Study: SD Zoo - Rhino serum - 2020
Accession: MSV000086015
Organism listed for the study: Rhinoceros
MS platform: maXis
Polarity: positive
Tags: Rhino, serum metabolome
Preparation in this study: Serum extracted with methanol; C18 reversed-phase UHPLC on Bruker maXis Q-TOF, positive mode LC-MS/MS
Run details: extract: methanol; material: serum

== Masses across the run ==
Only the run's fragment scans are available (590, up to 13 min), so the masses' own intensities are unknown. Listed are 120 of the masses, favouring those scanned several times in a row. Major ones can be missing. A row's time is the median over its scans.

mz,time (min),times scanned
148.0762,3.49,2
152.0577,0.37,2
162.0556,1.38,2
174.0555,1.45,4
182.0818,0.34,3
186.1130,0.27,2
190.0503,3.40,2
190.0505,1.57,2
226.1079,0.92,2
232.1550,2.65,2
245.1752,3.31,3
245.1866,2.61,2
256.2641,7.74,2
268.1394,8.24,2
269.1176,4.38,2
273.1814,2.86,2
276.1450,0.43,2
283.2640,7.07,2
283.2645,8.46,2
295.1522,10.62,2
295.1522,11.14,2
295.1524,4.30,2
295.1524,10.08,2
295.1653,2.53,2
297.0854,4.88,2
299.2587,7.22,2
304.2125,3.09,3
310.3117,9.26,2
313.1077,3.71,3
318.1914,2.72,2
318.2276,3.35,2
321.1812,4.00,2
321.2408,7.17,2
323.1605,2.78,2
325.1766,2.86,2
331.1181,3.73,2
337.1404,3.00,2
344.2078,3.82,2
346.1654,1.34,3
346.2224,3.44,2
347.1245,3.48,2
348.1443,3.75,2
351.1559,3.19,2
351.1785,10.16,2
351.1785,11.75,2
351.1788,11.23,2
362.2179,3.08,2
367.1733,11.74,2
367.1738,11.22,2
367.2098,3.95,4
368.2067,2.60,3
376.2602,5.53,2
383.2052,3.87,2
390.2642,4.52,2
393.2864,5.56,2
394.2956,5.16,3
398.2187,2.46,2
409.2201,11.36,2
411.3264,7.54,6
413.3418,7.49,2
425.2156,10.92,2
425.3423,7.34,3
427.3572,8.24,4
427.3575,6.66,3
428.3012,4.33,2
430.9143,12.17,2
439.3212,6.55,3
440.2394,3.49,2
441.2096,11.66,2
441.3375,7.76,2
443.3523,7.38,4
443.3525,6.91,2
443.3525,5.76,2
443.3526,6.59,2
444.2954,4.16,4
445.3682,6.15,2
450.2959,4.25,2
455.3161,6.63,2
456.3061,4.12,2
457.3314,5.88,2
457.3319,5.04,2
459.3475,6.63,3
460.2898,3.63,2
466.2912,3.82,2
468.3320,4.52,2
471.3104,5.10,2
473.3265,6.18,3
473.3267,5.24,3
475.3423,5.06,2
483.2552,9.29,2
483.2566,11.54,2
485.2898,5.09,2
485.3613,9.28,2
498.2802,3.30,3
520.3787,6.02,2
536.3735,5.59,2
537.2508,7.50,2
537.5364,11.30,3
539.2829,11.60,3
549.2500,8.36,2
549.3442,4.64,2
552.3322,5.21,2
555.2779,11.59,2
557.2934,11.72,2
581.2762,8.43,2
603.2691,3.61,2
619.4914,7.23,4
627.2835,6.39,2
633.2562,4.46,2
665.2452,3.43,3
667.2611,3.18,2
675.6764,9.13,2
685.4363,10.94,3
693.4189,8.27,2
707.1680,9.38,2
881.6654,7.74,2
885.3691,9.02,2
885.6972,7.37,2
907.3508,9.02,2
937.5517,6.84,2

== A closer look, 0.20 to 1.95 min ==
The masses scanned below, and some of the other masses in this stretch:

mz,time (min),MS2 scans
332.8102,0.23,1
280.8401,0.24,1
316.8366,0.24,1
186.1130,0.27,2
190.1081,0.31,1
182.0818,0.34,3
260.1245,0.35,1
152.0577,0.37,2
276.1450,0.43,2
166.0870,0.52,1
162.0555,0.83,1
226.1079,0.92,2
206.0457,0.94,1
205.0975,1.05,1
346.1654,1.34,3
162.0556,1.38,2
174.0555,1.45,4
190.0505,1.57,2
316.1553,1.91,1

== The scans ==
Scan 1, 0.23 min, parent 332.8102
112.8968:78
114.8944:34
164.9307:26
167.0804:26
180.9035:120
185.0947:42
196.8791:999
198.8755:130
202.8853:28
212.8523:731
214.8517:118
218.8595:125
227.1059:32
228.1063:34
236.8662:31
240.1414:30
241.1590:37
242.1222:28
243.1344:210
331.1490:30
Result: Likely inorganic or metal-containing ion. Estimated probability 0.80.

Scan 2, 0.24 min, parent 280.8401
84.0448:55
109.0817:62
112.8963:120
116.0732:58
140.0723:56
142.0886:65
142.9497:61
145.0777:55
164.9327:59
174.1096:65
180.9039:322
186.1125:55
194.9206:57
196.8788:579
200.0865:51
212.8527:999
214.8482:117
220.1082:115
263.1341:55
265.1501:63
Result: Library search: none. Formula: undetermined.

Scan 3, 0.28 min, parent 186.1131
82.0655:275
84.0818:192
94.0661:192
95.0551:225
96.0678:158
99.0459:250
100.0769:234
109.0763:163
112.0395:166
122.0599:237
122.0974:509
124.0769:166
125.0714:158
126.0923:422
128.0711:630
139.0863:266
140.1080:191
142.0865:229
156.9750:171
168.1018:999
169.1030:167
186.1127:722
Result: The ion is C9H16NO3+. Estimated probability 0.99.
Annotated peaks:
- 186.1127 = C9H16NO3+ (precursor)
- 168.1018 = C9H14NO2+
- 142.0865 = C7H12NO2+
- 140.1080 = C8H14NO+
- 128.0711 = C6H10NO2+
- 126.0923 = C7H12NO+
- 124.0769 = C7H10NO+
- 122.0974 = C8H12N+
- 122.0599 = C7H8NO+
- 112.0395 = C5H6NO2+
- 100.0769 = C5H10NO+
- 94.0661 = C6H8N+
- 84.0818 = C5H10N+
- 82.0655 = C5H8N+

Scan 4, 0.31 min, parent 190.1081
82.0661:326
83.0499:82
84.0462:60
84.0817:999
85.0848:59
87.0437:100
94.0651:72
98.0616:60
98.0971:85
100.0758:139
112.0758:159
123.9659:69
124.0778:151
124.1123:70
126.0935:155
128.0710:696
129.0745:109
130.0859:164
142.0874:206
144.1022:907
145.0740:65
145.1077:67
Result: The ion is C8H16NO4+. Estimated probability 1.00.
Annotated peaks:
- 144.1022 = C7H14NO2+
- 142.0874 = C7H12NO2+
- 130.0859 = C6H12NO2+
- 128.0710 = C6H10NO2+
- 112.0758 = C6H10NO+
- 100.0758 = C5H10NO+
- 98.0971 = C6H12N+
- 98.0616 = C5H8NO+
- 94.0651 = C6H8N+
- 87.0437 = C4H7O2+
- 84.0817 = C5H10N+
- 83.0499 = C5H7O+
- 82.0661 = C5H8N+

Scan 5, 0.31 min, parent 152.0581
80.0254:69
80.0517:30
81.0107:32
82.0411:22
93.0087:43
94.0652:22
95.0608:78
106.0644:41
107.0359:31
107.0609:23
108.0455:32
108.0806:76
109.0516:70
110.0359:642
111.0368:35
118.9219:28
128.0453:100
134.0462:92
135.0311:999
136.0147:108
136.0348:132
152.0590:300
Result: The ion is C5H6N5O+. Estimated probability 1.00. Likely class: Imidazopyrimidines.
Annotated peaks:
- 152.0590 = C5H6N5O+ (precursor)
- 135.0311 = C5H3N4O+
- 134.0462 = C5H4N5+
- 110.0359 = C4H4N3O+
- 109.0516 = C4H5N4+
- 93.0087 = C4HN2O+
- 80.0254 = C3H2N3+

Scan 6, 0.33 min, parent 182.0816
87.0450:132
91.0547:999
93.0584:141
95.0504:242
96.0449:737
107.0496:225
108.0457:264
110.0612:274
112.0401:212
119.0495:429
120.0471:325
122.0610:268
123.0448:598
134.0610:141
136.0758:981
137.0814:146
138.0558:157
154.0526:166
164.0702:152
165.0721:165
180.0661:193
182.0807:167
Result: Tentatively Tyrosine, NC(Cc1ccc(O)cc1)C(=O)O (C9H11NO3, [M+H]+). Estimated probability 0.68. Likely class: Carboxylic acids and derivatives. A better scan would help confirm this.
Possible structures for C9H11NO3 [M+H]+ (probability):
- Tyrosine, NC(Cc1ccc(O)cc1)C(=O)O (68%)
- something else (32%)
Annotated peaks:
- 182.0807 = C9H12NO3+ (precursor)
- 138.0558 = C7H8NO2+
- 136.0758 = C8H10NO+
- 134.0610 = C8H8NO+
- 123.0448 = C7H7O2+
- 122.0610 = C7H8NO+
- 119.0495 = C8H7O+
- 112.0401 = C5H6NO2+
- 110.0612 = C6H8NO+
- 108.0457 = C6H6NO+
- 107.0496 = C7H7O+
- 96.0449 = C5H6NO+
- 95.0504 = C6H7O+
- 91.0547 = C7H7+
- 87.0450 = C4H7O2+

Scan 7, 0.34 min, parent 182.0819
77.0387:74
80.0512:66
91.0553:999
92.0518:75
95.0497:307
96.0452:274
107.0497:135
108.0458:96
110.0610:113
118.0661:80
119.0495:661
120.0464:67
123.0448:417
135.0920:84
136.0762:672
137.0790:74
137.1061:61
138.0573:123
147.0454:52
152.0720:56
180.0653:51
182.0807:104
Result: C9H11NO3, [M+H]+: Tyrosine or an isomer (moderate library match). NC(Cc1ccc(O)cc1)C(=O)O. Belongs to Organic acids and derivatives > Carboxylic acids and derivatives.
Annotated peaks:
- 182.0807 = C9H12NO3+ (precursor)
- 136.0762 = C8H10NO+
- 123.0448 = C7H7O2+
- 119.0495 = C8H7O+
- 107.0497 = C7H7O+
- 95.0497 = C6H7O+
- 91.0553 = C7H7+
- 77.0387 = C6H5+

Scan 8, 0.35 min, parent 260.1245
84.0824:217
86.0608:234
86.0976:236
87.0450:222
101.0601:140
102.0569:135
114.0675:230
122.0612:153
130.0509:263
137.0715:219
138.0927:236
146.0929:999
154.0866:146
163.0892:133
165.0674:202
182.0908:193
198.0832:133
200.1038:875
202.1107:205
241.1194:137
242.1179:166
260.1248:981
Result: Tentative composition C10H18N3O5+. Estimated probability 0.61. Likely class: Carboxylic acids and derivatives.
Annotated peaks:
- 260.1248 = C10H18N3O5+ (precursor)
- 200.1038 = C8H14N3O3+
- 165.0674 = C8H9N2O2+
- 154.0866 = C8H12NO2+
- 146.0929 = C5H12N3O2+
- 138.0927 = C8H12NO+
- 137.0715 = C7H9N2O+
- 130.0509 = C5H8NO3+
- 122.0612 = C7H8NO+
- 114.0675 = C4H8N3O+
- 101.0601 = C5H9O2+
- 87.0450 = C4H7O2+
- 86.0976 = C5H12N+
- 86.0608 = C4H8NO+
- 84.0824 = C5H10N+

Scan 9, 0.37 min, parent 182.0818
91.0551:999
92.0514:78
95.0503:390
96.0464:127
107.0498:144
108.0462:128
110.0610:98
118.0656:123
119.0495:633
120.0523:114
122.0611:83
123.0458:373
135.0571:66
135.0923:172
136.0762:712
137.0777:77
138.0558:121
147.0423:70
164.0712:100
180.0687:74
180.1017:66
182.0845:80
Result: Tentative: Tyrosine (C9H11NO3, [M+H]+), NC(Cc1ccc(O)cc1)C(=O)O, or a close isomer. Could also be 3-Hydroxyphenylalanine (NC(Cc1cccc(O)c1)C(=O)O). Class: Carboxylic acids and derivatives.
Annotated peaks:
- 136.0762 = C8H10NO+
- 123.0458 = C7H7O2+
- 119.0495 = C8H7O+
- 118.0656 = C8H8N+
- 107.0498 = C7H7O+
- 95.0503 = C6H7O+
- 91.0551 = C7H7+

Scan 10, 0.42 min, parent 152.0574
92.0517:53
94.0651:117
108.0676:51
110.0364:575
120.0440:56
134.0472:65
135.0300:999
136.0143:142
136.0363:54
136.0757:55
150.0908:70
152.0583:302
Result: The ion is C5H6N5O+. Estimated probability 1.00. Likely class: Imidazopyrimidines.
Annotated peaks:
- 152.0583 = C5H6N5O+ (precursor)
- 135.0300 = C5H3N4O+
- 134.0472 = C5H4N5+
- 110.0364 = C4H4N3O+

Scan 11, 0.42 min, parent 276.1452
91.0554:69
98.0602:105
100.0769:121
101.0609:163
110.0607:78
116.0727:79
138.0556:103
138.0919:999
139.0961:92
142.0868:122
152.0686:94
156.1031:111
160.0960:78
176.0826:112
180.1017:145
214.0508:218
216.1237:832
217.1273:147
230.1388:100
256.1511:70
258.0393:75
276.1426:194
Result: C12H22NO6+; most likely C12H21NO6 as [M+H]+. No structure assigned. Estimated probability 0.74.
Annotated peaks:
- 276.1426 = C12H22NO6+ (precursor)
- 230.1388 = C11H20NO4+
- 216.1237 = C10H18NO4+
- 180.1017 = C10H14NO2+
- 156.1031 = C8H14NO2+
- 142.0868 = C7H12NO2+
- 138.0919 = C8H12NO+
- 138.0556 = C7H8NO2+
- 110.0607 = C6H8NO+
- 101.0609 = C5H9O2+
- 100.0769 = C5H10NO+
- 98.0602 = C5H8NO+
- 91.0554 = C7H7+

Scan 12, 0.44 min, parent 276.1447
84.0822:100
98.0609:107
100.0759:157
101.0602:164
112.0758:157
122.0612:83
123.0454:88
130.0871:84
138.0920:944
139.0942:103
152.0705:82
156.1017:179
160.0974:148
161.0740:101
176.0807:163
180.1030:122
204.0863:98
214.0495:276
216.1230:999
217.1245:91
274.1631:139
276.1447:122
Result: C12H22NO6+; most likely C12H21NO6 as [M+H]+. No structure assigned. Estimated probability 0.74.
Annotated peaks:
- 276.1447 = C12H22NO6+ (precursor)
- 216.1230 = C10H18NO4+
- 180.1030 = C10H14NO2+
- 160.0974 = C7H14NO3+
- 156.1017 = C8H14NO2+
- 138.0920 = C8H12NO+
- 130.0871 = C6H12NO2+
- 123.0454 = C7H7O2+
- 122.0612 = C7H8NO+
- 112.0758 = C6H10NO+
- 101.0602 = C5H9O2+
- 100.0759 = C5H10NO+
- 98.0609 = C5H8NO+
- 84.0822 = C5H10N+

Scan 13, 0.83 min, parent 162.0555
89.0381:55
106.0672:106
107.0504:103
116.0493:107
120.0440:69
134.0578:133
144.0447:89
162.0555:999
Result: C9H8NO2+; most likely C9H7NO2 as [M+H]+. No structure assigned. Estimated probability 0.93.
Annotated peaks:
- 162.0555 = C9H8NO2+ (precursor)
- 144.0447 = C9H6NO+
- 120.0440 = C7H6NO+
- 116.0493 = C8H6N+
- 107.0504 = C7H7O+
- 89.0381 = C7H5+

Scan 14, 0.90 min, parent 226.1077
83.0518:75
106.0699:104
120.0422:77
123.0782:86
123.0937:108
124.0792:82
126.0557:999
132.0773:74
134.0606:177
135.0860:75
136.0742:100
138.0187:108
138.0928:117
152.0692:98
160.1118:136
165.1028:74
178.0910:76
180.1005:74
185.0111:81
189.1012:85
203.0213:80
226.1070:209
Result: C11H16NO4+; most likely C11H15NO4 as [M+H]+. No structure assigned. Estimated probability 0.79.
Annotated peaks:
- 226.1070 = C11H16NO4+ (precursor)
- 138.0928 = C8H12NO+
- 138.0187 = C6H4NO3+
- 134.0606 = C8H8NO+
- 126.0557 = C6H8NO2+

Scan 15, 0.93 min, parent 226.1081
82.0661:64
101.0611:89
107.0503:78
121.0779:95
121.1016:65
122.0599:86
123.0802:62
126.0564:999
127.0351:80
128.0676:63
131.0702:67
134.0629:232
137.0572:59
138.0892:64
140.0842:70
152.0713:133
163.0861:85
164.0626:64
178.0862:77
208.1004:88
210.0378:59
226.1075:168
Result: C11H16NO4+; most likely C11H15NO4 as [M+H]+. No structure assigned. Estimated probability 0.83.
Annotated peaks:
- 226.1075 = C11H16NO4+ (precursor)
- 178.0862 = C10H12NO2+
- 152.0713 = C8H10NO2+
- 131.0702 = C6H11O3+
- 126.0564 = C6H8NO2+
- 123.0802 = C8H11O+
- 122.0599 = C7H8NO+
- 121.1016 = C9H13+
- 107.0503 = C7H7O+
- 101.0611 = C5H9O2+
- 82.0661 = C5H8N+

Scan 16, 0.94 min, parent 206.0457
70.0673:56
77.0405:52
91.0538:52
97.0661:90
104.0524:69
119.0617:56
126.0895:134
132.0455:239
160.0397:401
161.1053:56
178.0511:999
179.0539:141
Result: Tentatively xanthurenic acid, O=C(O)c1cc(O)c2cccc(O)c2n1 (C10H7NO4, [M+H]+). Estimated probability 0.64. Likely class: Quinolines and derivatives.
Possible structures for C10H7NO4 [M+H]+ (probability):
- xanthurenic acid, O=C(O)c1cc(O)c2cccc(O)c2n1 (64%)
- 6-hydroxykynurenic acid, O=C(O)c1cc(=O)c2cc(O)ccc2[nH]1 (4%)
- something else (32%)
Annotated peaks:
- 178.0511 = C9H8NO3+
- 160.0397 = C9H6NO2+
- 132.0455 = C8H6NO+
- 91.0538 = C7H7+

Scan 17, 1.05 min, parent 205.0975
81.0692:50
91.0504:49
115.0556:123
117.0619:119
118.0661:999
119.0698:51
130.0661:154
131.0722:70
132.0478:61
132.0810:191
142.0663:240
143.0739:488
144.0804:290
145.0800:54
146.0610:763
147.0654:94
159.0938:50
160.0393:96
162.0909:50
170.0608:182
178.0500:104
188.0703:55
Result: Neutral formula C11H12N2O2 ([M+H]+); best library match Tryptophan, SMILES NC(Cc1c[nH]c2ccccc12)C(=O)O. Belongs to Organoheterocyclic compounds / Indoles and derivatives.
Annotated peaks:
- 170.0608 = C11H8NO+
- 159.0938 = C10H11N2+ tryptophan immonium
- 146.0610 = C9H8NO+
- 143.0739 = C10H9N+•
- 142.0663 = C10H8N+
- 132.0810 = C9H10N+ from *Cc1c[nH]c2ccccc12
- 130.0661 = C9H8N+ indolylmethyl (quinolinium)
- 118.0661 = C8H8N+ from *c1c[nH]c2ccccc12
- 115.0556 = C9H7+
- 91.0504 = C2H7N2O2+

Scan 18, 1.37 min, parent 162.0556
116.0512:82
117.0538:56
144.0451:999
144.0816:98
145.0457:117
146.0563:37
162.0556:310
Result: C9H8NO2+; most likely C9H7NO2 as [M+H]+. No structure assigned. Estimated probability 0.98.
Possible structures for C9H7NO2 [M+H]+ (probability):
- 2,4-Quinolinediol, Oc1cc(O)c2ccccc2n1 (14%)
- 2,8-Quinolinediol, O=c1ccc2cccc(O)c2[nH]1 (6%)
- quinoline-2,6-diol, Oc1ccc2nc(O)ccc2c1 (4%)
- 7-hydroxy-1H-quinolin-2-one, O=c1ccc2ccc(O)cc2[nH]1 (4%)
- something else (72%)
Annotated peaks:
- 162.0556 = C9H8NO2+ (precursor)
- 144.0451 = C9H6NO+
- 116.0512 = C8H6N+

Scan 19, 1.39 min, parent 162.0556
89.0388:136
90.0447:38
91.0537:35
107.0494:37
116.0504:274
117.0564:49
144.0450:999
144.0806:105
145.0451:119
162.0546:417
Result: C9H8NO2+; most likely C9H7NO2 as [M+H]+. No structure assigned. Estimated probability 1.00.
Possible structures for C9H7NO2 [M+H]+ (probability):
- 2,4-Quinolinediol, Oc1cc(O)c2ccccc2n1 (14%)
- 2,8-Quinolinediol, O=c1ccc2cccc(O)c2[nH]1 (6%)
- quinoline-2,6-diol, Oc1ccc2nc(O)ccc2c1 (4%)
- 7-hydroxy-1H-quinolin-2-one, O=c1ccc2ccc(O)cc2[nH]1 (4%)
- something else (72%)
Annotated peaks:
- 162.0546 = C9H8NO2+ (precursor)
- 144.0450 = C9H6NO+
- 116.0504 = C8H6N+
- 89.0388 = C7H5+

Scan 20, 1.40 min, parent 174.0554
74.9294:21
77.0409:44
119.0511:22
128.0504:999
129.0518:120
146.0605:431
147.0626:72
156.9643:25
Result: The ion is C10H8NO2+. Estimated probability 1.00. Likely class: Indoles and derivatives.
Annotated peaks:
- 146.0605 = C9H8NO+
- 128.0504 = C9H6N+

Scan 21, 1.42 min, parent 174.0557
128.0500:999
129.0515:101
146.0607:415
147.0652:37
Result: The ion is C10H8NO2+. Estimated probability 1.00. Likely class: Indoles and derivatives.
Annotated peaks:
- 146.0607 = C9H8NO+
- 128.0500 = C9H6N+

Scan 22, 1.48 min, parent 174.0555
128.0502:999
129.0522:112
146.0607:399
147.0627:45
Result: The ion is C10H8NO2+. Estimated probability 1.00. Likely class: Indoles and derivatives.
Annotated peaks:
- 146.0607 = C9H8NO+
- 128.0502 = C9H6N+

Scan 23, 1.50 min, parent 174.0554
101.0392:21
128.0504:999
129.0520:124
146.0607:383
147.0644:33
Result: The ion is C10H8NO2+. Estimated probability 1.00. Likely class: Indoles and derivatives.
Annotated peaks:
- 146.0607 = C9H8NO+
- 128.0504 = C9H6N+

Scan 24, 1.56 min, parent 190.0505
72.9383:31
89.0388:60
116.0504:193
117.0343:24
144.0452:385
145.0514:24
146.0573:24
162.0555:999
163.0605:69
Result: [M+H]+ of C10H7NO3; a weak lead is Kynurenic acid, O=C(O)c1cc(=O)c2ccccc2[nH]1 or something close to it. Estimated probability 0.54. Likely class: Quinolines and derivatives.
Possible structures for C10H7NO3 [M+H]+ (probability):
- Kynurenic acid, O=C(O)c1cc(=O)c2ccccc2[nH]1 (40%)
- 8-hydroxy-2-quinolinecarboxylic acid, O=C(O)c1ccc2cccc(O)c2n1 (5%)
- something else (55%)
Annotated peaks:
- 162.0555 = C9H8NO2+
- 144.0452 = C9H6NO+
- 116.0504 = C8H6N+
- 89.0388 = C7H5+

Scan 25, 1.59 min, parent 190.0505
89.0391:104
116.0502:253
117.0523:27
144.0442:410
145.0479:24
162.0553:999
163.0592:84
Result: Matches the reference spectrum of Kynurenic acid. Formula C10H7NO3, ion [M+H]+, structure O=C(O)c1cc(O)c2ccccc2n1. Alternative with the same formula: 1-oxo-1,2-dihydroisoquinoline-3-carboxylic acid (O=C(O)c1cc2ccccc2c(=O)[nH]1). (Quinolines and derivatives).
Annotated peaks:
- 162.0553 = C9H8NO2+
- 144.0442 = C9H6NO+
- 116.0502 = C8H6N+
- 89.0391 = C7H5+

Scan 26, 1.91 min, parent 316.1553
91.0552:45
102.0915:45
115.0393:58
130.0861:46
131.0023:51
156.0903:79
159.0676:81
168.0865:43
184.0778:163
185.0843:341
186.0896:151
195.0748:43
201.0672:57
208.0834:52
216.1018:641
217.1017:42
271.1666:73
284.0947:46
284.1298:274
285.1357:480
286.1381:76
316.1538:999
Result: C18H22NO4+; most likely C18H21NO4 as [M+H]+. No structure assigned. Estimated probability 0.80.
Annotated peaks:
- 316.1538 = C18H22NO4+ (precursor)
- 285.1357 = C17H19NO3+•
- 284.1298 = C17H18NO3+
- 217.1017 = C17H13+
- 216.1018 = C13H14NO2+
- 185.0843 = C12H11NO+•
- 184.0778 = C12H10NO+
- 159.0676 = C10H9NO+•
- 130.0861 = C6H12NO2+
- 115.0393 = C5H7O3+
- 102.0915 = C5H12NO+
- 91.0552 = C7H7+

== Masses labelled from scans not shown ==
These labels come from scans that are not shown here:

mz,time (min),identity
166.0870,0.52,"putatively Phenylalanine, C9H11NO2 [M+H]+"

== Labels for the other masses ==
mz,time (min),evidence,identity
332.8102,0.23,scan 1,probably an inorganic or metal-containing ion
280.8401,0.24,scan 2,unknown
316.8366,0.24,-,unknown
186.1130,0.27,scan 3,C9H16NO3+
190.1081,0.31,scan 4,C8H16NO4+
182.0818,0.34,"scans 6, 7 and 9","tentatively Tyrosine, C9H11NO3 [M+H]+"
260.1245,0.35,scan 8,tentatively C10H18N3O5+
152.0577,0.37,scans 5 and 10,C5H6N5O+
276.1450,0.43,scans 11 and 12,probably C12H21NO6 [M+H]+
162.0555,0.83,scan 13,probably C9H7NO2 [M+H]+
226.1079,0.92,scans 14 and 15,probably C11H15NO4 [M+H]+
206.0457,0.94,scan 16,"tentatively xanthurenic acid, C10H7NO4 [M+H]+"
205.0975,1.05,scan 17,"putatively Tryptophan, C11H12N2O2 [M+H]+"
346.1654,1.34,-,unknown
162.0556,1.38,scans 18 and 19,probably C9H7NO2 [M+H]+
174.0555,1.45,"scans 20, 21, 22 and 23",C10H8NO2+
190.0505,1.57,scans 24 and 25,"putatively Kynurenic acid or an isomer, C10H7NO3 [M+H]+"
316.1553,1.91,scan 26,probably C18H21NO4 [M+H]+